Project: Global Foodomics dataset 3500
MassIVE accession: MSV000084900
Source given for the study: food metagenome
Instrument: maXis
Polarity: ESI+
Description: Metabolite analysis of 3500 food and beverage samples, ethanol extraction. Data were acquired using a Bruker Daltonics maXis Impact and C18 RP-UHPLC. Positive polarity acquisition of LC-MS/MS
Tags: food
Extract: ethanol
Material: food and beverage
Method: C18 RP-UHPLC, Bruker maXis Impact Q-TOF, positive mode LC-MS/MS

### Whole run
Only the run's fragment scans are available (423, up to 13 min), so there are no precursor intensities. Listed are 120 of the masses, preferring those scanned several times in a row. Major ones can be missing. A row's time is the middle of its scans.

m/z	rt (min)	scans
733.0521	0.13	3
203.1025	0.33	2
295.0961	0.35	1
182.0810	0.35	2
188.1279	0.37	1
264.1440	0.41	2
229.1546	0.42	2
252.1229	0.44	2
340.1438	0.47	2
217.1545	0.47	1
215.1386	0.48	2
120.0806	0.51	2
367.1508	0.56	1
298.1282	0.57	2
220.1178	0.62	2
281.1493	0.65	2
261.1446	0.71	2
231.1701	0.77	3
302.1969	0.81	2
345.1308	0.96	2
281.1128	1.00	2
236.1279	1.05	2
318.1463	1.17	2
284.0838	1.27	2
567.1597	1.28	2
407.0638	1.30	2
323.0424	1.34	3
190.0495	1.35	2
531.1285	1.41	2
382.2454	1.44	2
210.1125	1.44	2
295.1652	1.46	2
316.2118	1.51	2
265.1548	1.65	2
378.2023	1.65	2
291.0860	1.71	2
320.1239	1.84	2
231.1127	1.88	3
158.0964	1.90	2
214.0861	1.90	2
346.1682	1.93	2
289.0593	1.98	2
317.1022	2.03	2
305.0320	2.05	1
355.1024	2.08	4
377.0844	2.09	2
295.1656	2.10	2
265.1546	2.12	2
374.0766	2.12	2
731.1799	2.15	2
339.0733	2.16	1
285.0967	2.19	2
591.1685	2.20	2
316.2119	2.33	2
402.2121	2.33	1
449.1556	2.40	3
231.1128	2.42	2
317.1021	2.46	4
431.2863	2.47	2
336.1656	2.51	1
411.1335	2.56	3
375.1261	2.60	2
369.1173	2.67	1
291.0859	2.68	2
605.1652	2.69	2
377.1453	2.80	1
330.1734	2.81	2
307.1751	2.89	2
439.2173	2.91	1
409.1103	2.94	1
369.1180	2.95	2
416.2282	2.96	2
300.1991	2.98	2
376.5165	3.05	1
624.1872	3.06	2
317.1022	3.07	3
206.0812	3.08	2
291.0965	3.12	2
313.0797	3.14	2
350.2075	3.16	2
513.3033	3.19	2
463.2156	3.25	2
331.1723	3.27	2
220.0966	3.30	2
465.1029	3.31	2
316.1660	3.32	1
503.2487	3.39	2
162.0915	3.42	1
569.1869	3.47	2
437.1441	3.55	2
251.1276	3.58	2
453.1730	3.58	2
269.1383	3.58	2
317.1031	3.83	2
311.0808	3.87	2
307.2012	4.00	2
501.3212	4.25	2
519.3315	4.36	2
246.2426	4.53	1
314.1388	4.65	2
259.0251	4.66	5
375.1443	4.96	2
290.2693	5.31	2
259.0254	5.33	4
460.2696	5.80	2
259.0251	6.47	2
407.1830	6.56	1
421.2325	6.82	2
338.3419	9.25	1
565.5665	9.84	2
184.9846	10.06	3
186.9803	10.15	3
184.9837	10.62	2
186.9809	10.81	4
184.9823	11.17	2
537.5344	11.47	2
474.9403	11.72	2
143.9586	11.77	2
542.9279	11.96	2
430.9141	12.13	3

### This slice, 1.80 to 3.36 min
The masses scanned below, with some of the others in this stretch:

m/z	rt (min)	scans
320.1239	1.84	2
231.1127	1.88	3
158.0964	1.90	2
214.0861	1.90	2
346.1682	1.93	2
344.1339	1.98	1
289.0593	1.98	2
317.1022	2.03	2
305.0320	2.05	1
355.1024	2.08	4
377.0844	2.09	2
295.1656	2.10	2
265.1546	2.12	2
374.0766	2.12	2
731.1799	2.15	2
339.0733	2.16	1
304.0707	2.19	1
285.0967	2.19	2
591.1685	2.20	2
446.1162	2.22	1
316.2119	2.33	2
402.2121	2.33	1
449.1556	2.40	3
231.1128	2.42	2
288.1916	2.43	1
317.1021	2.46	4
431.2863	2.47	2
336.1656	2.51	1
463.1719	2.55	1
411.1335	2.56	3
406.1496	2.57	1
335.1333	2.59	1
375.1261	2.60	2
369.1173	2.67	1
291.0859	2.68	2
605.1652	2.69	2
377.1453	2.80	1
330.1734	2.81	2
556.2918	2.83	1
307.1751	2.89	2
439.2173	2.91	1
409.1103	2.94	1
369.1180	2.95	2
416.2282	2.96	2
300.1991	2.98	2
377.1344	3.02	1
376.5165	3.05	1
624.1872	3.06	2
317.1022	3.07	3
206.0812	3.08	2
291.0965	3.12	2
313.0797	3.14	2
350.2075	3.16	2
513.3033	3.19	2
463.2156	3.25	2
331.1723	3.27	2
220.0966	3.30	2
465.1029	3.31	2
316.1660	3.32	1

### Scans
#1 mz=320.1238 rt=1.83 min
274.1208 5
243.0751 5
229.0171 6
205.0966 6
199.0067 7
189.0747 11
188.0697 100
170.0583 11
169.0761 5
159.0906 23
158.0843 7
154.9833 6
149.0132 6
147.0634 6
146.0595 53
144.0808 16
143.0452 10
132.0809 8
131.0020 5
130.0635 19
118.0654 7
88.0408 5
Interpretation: Tentatively aspartyltryptophan, NC(CC(=O)O)C(=O)NC(Cc1c[nH]c2ccccc12)C(=O)O or a related isomer (C15H17N3O5, [M+H]+). Class: Carboxylic acids and derivatives.
Peak formulas, by exact mass:
  m/z 118.0654 C8H8N+
  m/z 132.0809 C9H10N+
  m/z 143.0452 C5H7N2O3+
  m/z 144.0808 C10H10N+
  m/z 146.0595 C9H8NO+
  m/z 159.0906 C10H11N2+
  m/z 169.0761 C11H9N2+
  m/z 188.0697 C11H10NO2+
  m/z 205.0966 C11H13N2O2+
  m/z 243.0751 C13H11N2O3+

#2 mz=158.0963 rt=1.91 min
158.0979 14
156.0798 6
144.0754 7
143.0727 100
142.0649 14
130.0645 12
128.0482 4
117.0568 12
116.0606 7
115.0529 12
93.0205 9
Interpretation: Likely formula C11H11N ([M+H]+, ion C11H12N+). A better scan would help confirm this.
Peak formulas, by exact mass:
  m/z 117.0568 C8H7N+•
  m/z 130.0645 C9H8N+
  m/z 142.0649 C10H8N+
  m/z 143.0727 C10H9N+•
  m/z 158.0979 C11H12N+ precursor
Possible structures for C11H11N [M+H]+ (probability):
  4-ethylquinoline, CCc1ccnc2ccccc12 0.11
  none of these 0.89

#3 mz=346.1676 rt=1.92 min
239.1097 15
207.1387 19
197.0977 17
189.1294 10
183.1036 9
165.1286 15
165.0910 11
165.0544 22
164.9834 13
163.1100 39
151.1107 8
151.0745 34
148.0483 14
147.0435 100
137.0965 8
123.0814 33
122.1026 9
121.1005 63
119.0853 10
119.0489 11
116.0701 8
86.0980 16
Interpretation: Small ions: 165.0910 C10H13O2+, 137.0965 C9H13O+, 121.1005 C9H13+, 119.0853 C9H11+, 116.0701 C5H10NO2+. No confident formula. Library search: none.

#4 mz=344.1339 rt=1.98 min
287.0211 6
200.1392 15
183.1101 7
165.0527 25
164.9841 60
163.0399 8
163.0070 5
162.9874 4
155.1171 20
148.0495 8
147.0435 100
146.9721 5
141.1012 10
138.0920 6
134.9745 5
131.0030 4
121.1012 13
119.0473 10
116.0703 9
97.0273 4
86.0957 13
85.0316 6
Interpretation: Tentatively Coumaroyl Hexoside, O=C(C=Cc1ccc(O)cc1)OC1OC(CO)C(O)C(O)C1O or a related isomer (C15H18O8, [M+NH4]+). Class: Cinnamic acids and derivatives. A better scan would help confirm this.
Peak formulas, by exact mass:
  m/z 97.0273 C5H5O2+
  m/z 121.1012 C9H13+
  m/z 147.0435 C9H7O2+
  m/z 162.9874 C4H3O7+

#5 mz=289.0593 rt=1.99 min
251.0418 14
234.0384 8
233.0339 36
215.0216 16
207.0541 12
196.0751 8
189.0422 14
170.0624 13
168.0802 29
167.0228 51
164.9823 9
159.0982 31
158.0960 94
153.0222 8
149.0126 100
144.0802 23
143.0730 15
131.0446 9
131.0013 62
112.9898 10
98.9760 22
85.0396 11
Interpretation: Small ions: 85.0396 C3H5N2O+. No confident formula. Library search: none.

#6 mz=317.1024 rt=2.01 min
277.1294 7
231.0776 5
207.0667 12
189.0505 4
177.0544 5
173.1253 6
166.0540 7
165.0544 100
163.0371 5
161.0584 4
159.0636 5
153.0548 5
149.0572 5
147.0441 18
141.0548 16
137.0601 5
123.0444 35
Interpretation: Likely formula C17H16O6 ([M+H]+, ion C17H17O6+).
Peak formulas, by exact mass:
  m/z 123.0444 C7H7O2+
  m/z 137.0601 C8H9O2+
  m/z 141.0548 C7H9O3+
  m/z 147.0441 C9H7O2+
  m/z 153.0548 C8H9O3+
  m/z 165.0544 C9H9O3+
  m/z 177.0544 C10H9O3+

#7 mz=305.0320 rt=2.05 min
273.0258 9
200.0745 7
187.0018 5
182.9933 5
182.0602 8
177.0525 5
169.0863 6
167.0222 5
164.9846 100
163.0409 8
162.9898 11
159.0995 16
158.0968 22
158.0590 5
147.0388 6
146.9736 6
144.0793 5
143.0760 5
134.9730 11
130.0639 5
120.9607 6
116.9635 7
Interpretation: Reads as inorganic or metal-containing ion. A better scan would help confirm this.

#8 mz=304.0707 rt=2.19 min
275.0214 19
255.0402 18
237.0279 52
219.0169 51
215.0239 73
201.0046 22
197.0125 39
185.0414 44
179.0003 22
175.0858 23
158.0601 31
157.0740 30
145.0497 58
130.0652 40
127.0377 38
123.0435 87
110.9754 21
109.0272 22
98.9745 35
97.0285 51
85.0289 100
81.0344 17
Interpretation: Reads as metal adduct ion.

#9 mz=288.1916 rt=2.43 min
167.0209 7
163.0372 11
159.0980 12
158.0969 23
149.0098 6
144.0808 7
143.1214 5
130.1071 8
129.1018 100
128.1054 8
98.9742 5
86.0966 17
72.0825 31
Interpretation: Tentative composition C13H26N3O4+. This spectrum alone may not be enough to confirm it.
Peak formulas, by exact mass:
  m/z 86.0966 C5H12N+
  m/z 129.1018 C6H13N2O+
  m/z 144.0808 C10H10N+
  m/z 158.0969 C11H12N+

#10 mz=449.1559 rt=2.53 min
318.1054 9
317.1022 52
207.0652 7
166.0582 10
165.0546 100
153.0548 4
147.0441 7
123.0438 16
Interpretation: Tentative formulas, best first: C21H25N2O9+ 0.53. The first would be C21H24N2O9 as [M+H]+. If C21H25N2O9+: fragment formulas: 317.1022 C17H17O6+, 207.0652 C11H11O4+, 165.0546 C9H9O3+, 153.0548 C8H9O3+, 147.0441 C9H7O2+, 123.0438 C7H7O2+. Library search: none.

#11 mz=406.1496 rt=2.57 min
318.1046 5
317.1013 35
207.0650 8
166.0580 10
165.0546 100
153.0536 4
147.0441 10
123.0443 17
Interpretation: Tentative composition C20H24NO8+.
Peak formulas, by exact mass:
  m/z 123.0443 C7H7O2+
  m/z 147.0441 C9H7O2+
  m/z 153.0536 C8H9O3+
  m/z 165.0546 C9H9O3+
  m/z 207.0650 C11H11O4+
  m/z 317.1013 C17H17O6+

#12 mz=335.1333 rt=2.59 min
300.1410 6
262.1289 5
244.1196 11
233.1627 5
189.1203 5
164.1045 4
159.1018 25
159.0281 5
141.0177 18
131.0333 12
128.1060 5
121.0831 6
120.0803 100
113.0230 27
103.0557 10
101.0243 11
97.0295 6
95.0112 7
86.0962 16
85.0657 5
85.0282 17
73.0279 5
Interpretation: Losses from the precursor: C6H8O6 to 159.1018. Small ions: 159.1018 C8H15O3+, 120.0803 C8H10N+, 113.0230 C5H5O3+, 86.0962 C5H12N+, 85.0282 C4H5O2+, 73.0279 C3H5O2+. No confident formula. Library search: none.

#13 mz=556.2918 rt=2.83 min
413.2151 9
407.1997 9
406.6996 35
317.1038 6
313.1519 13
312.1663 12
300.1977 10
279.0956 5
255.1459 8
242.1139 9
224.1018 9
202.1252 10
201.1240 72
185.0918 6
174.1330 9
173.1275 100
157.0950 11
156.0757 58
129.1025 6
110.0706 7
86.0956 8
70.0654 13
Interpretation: Small ions: 129.1025 C6H13N2O+, 110.0706 C5H8N3+, 70.0654 C4H8N+. No confident formula. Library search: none.

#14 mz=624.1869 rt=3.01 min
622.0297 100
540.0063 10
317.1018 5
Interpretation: Tentative composition C27H34N3O12S+. Some main peaks are unassigned, so the spectrum may be mixed.

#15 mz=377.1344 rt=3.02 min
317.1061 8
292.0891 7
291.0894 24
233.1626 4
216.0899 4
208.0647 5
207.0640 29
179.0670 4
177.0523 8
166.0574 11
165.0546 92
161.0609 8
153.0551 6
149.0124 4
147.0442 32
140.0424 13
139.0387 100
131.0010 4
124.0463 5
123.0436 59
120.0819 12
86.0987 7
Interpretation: Small ions: 153.0551 C8H9O3+, 139.0387 C7H7O3+, 123.0436 C7H7O2+. No confident formula. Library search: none.

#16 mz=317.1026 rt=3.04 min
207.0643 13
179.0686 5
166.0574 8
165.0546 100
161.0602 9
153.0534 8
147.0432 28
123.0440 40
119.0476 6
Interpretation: Likely formula C17H16O6 ([M+H]+, ion C17H17O6+).
Peak formulas, by exact mass:
  m/z 123.0440 C7H7O2+
  m/z 147.0432 C9H7O2+
  m/z 161.0602 C10H9O2+
  m/z 165.0546 C9H9O3+
  m/z 207.0643 C11H11O4+

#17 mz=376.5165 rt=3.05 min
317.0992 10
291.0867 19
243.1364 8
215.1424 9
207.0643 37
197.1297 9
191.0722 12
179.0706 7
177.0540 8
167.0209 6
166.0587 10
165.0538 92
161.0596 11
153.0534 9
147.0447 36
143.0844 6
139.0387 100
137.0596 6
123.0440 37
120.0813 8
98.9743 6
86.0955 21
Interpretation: Small ions: 139.0387 C7H7O3+, 123.0440 C7H7O2+. No confident formula. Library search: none.

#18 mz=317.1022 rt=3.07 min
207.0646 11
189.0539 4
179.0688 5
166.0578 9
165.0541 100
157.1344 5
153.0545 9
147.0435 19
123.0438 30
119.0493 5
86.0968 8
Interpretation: Likely formula C17H16O6 ([M+H]+, ion C17H17O6+).
Peak formulas, by exact mass:
  m/z 119.0493 C8H7O+
  m/z 123.0438 C7H7O2+
  m/z 147.0435 C9H7O2+
  m/z 153.0545 C8H9O3+
  m/z 165.0541 C9H9O3+
  m/z 189.0539 C11H9O3+
  m/z 207.0646 C11H11O4+

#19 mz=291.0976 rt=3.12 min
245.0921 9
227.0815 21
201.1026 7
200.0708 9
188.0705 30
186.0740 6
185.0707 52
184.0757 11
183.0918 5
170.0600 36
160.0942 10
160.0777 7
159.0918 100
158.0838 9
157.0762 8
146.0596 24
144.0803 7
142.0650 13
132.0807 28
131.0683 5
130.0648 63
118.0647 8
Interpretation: [M+H]+ of C14H14N2O5; best candidate, uncertain: Malonyltryptophan, O=C(O)CC(=O)NC(Cc1c[nH]c2ccccc12)C(=O)O. Class: Carboxylic acids and derivatives.
Peak formulas, by exact mass:
  m/z 118.0647 C8H8N+
  m/z 130.0648 C9H8N+
  m/z 132.0807 C9H10N+
  m/z 142.0650 C10H8N+
  m/z 144.0803 C10H10N+
  m/z 146.0596 C9H8NO+
  m/z 157.0762 C10H9N2+
  m/z 159.0918 C10H11N2+
  m/z 170.0600 C11H8NO+
  m/z 183.0918 C12H11N2+
  m/z 184.0757 C12H10NO+
  m/z 185.0707 C11H9N2O+
  m/z 188.0705 C11H10NO2+
  m/z 200.0708 C12H10NO2+
  m/z 201.1026 C12H13N2O+
  m/z 227.0815 C13H11N2O2+
  m/z 245.0921 C13H13N2O3+
Possible structures for C14H14N2O5 [M+H]+ (probability):
  Malonyltryptophan, O=C(O)CC(=O)NC(Cc1c[nH]c2ccccc12)C(=O)O 0.67
  none of these 0.33

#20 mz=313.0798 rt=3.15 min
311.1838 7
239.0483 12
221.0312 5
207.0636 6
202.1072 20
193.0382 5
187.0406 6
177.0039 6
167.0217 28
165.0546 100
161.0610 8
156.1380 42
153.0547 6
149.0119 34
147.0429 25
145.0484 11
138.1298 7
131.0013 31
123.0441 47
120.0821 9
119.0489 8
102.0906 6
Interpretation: Losses from the precursor: C6H10O4 to 167.0217. Small ions: 153.0547 C8H9O3+, 123.0441 C7H7O2+. No confident formula. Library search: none.

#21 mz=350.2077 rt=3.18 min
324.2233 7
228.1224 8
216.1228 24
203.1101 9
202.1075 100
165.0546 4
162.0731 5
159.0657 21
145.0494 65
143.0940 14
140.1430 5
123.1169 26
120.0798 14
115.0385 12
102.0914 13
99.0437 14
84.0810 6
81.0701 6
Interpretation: Small ions: 145.0494 C6H9O4+, 123.1169 C9H15+, 115.0385 C5H7O3+, 102.0914 C5H12NO+, 99.0437 C5H7O2+, 84.0810 C5H10N+, 81.0701 C6H9+. Tentative formulas, best first: C18H28N3O4+ 0.40. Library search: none.

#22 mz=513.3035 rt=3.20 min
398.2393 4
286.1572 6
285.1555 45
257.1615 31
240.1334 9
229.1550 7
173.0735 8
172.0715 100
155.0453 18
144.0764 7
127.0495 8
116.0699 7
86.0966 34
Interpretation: Likely formula C23H40N6O7 ([M+H]+, ion C23H41N6O7+).
Peak formulas, by exact mass:
  m/z 86.0966 C5H12N+
  m/z 116.0699 C5H10NO2+
  m/z 127.0495 C5H7N2O2+
  m/z 144.0764 C5H10N3O2+
  m/z 155.0453 C6H7N2O3+
  m/z 172.0715 C6H10N3O3+
  m/z 229.1550 C11H21N2O3+
  m/z 240.1334 C11H18N3O3+
  m/z 285.1555 C12H21N4O4+
  m/z 398.2393 C18H32N5O5+

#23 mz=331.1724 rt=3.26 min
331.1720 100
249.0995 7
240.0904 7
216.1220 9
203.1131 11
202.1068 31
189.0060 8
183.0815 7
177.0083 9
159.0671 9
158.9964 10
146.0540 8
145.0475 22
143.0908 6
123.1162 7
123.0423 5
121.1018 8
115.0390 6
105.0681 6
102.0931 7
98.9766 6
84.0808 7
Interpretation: Small ions: 123.1162 C9H15+, 115.0390 C5H7O3+, 84.0808 C5H10N+. No confident formula. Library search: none.

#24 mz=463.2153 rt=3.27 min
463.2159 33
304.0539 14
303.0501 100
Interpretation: Composition C19H36NaO11+; not identified further. A better scan would help confirm this. Some main peaks are unassigned, so the spectrum may be mixed.

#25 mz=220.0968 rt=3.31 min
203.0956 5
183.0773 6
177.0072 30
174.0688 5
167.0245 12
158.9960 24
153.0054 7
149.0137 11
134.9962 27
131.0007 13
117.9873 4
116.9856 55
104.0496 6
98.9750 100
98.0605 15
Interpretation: Likely calcium adduct ion: CaC6H18N3O3+.

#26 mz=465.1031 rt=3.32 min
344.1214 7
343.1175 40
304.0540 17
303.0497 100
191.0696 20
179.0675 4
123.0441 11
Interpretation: Composition C21H21O12+; not identified further. Class: Flavonoids.
Peak formulas, by exact mass:
  m/z 123.0441 C7H7O2+
  m/z 191.0696 C11H11O3+
  m/z 303.0497 C15H11O7+
  m/z 343.1175 C19H19O6+

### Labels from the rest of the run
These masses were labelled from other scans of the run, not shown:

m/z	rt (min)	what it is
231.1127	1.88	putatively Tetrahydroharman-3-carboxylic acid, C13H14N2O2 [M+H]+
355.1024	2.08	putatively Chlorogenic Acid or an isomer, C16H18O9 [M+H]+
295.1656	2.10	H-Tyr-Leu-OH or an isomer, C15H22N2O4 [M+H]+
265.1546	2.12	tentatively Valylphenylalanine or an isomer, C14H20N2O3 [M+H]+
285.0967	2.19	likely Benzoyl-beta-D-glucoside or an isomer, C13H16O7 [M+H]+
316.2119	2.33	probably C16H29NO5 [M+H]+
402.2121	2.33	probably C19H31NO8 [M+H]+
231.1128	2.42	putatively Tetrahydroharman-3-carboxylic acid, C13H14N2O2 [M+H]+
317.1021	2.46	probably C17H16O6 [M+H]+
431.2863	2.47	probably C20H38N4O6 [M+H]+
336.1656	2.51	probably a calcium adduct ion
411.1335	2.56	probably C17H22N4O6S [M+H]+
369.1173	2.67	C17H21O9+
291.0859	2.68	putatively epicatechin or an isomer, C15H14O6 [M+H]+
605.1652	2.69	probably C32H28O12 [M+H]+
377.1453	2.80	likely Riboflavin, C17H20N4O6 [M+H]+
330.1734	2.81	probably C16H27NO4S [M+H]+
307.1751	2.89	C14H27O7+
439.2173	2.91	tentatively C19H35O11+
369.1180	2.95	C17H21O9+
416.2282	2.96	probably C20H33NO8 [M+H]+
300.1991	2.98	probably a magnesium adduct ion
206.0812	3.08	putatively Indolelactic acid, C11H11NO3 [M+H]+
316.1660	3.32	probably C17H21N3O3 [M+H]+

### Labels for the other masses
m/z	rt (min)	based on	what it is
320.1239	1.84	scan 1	tentatively aspartyltryptophan or an isomer, C15H17N3O5 [M+H]+
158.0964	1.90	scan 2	probably C11H11N [M+H]+
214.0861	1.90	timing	probably [M+H-NH3]+ of the molecule that gives 231.1127 (putatively Tetrahydroharman-3-carboxylic acid)
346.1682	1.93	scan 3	unknown
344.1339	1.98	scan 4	tentatively Coumaroyl Hexoside or an isomer, C15H18O8 [M+NH4]+
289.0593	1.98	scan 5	unknown
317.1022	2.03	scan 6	probably C17H16O6 [M+H]+
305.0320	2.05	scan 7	probably an inorganic or metal-containing ion
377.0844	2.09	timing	probably [M+Na]+ of the molecule that gives 355.1024 (putatively Chlorogenic Acid or an isomer)
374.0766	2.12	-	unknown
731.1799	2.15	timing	probably [2M+Na]+ of the molecule that gives 355.1024 (putatively Chlorogenic Acid or an isomer)
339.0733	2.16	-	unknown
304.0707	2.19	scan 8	probably a metal adduct ion
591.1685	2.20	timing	probably [2M+Na]+ of the molecule that gives 285.0967 (likely Benzoyl-beta-D-glucoside or an isomer)
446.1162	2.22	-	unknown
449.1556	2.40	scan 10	unknown
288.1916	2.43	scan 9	tentatively C13H26N3O4+
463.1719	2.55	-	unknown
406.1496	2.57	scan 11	tentatively C20H24NO8+
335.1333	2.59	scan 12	unknown
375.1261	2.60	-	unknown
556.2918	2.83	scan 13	unknown
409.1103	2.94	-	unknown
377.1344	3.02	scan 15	unknown
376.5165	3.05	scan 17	unknown
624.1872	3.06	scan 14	tentatively C27H34N3O12S+ (the spectrum may be mixed)
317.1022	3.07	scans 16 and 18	probably C17H16O6 [M+H]+
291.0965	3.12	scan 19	tentatively Malonyltryptophan, C14H14N2O5 [M+H]+
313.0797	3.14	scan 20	unknown
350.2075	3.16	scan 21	unknown
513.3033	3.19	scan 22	probably C23H40N6O7 [M+H]+
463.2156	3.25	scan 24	probably C19H36NaO11+ (the spectrum may be mixed)
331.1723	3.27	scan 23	unknown
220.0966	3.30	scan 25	probably a calcium adduct ion
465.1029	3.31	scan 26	C21H21O12+

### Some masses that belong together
- At 1.88 min, 2 masses probably come from one molecule, putatively Tetrahydroharman-3-carboxylic acid (C13H14N2O2): 231.1127 [M+H]+ and 214.0861 [M+H-NH3]+.
- At 2.08 min, 3 masses probably come from one molecule, putatively Chlorogenic Acid or an isomer (C16H18O9): 355.1024 [M+H]+, 377.0844 [M+Na]+ and 731.1799 [2M+Na]+.
- At 2.19 min, 2 masses probably come from one molecule, likely Benzoyl-beta-D-glucoside or an isomer (C13H16O7): 285.0967 [M+H]+ and 591.1685 [2M+Na]+.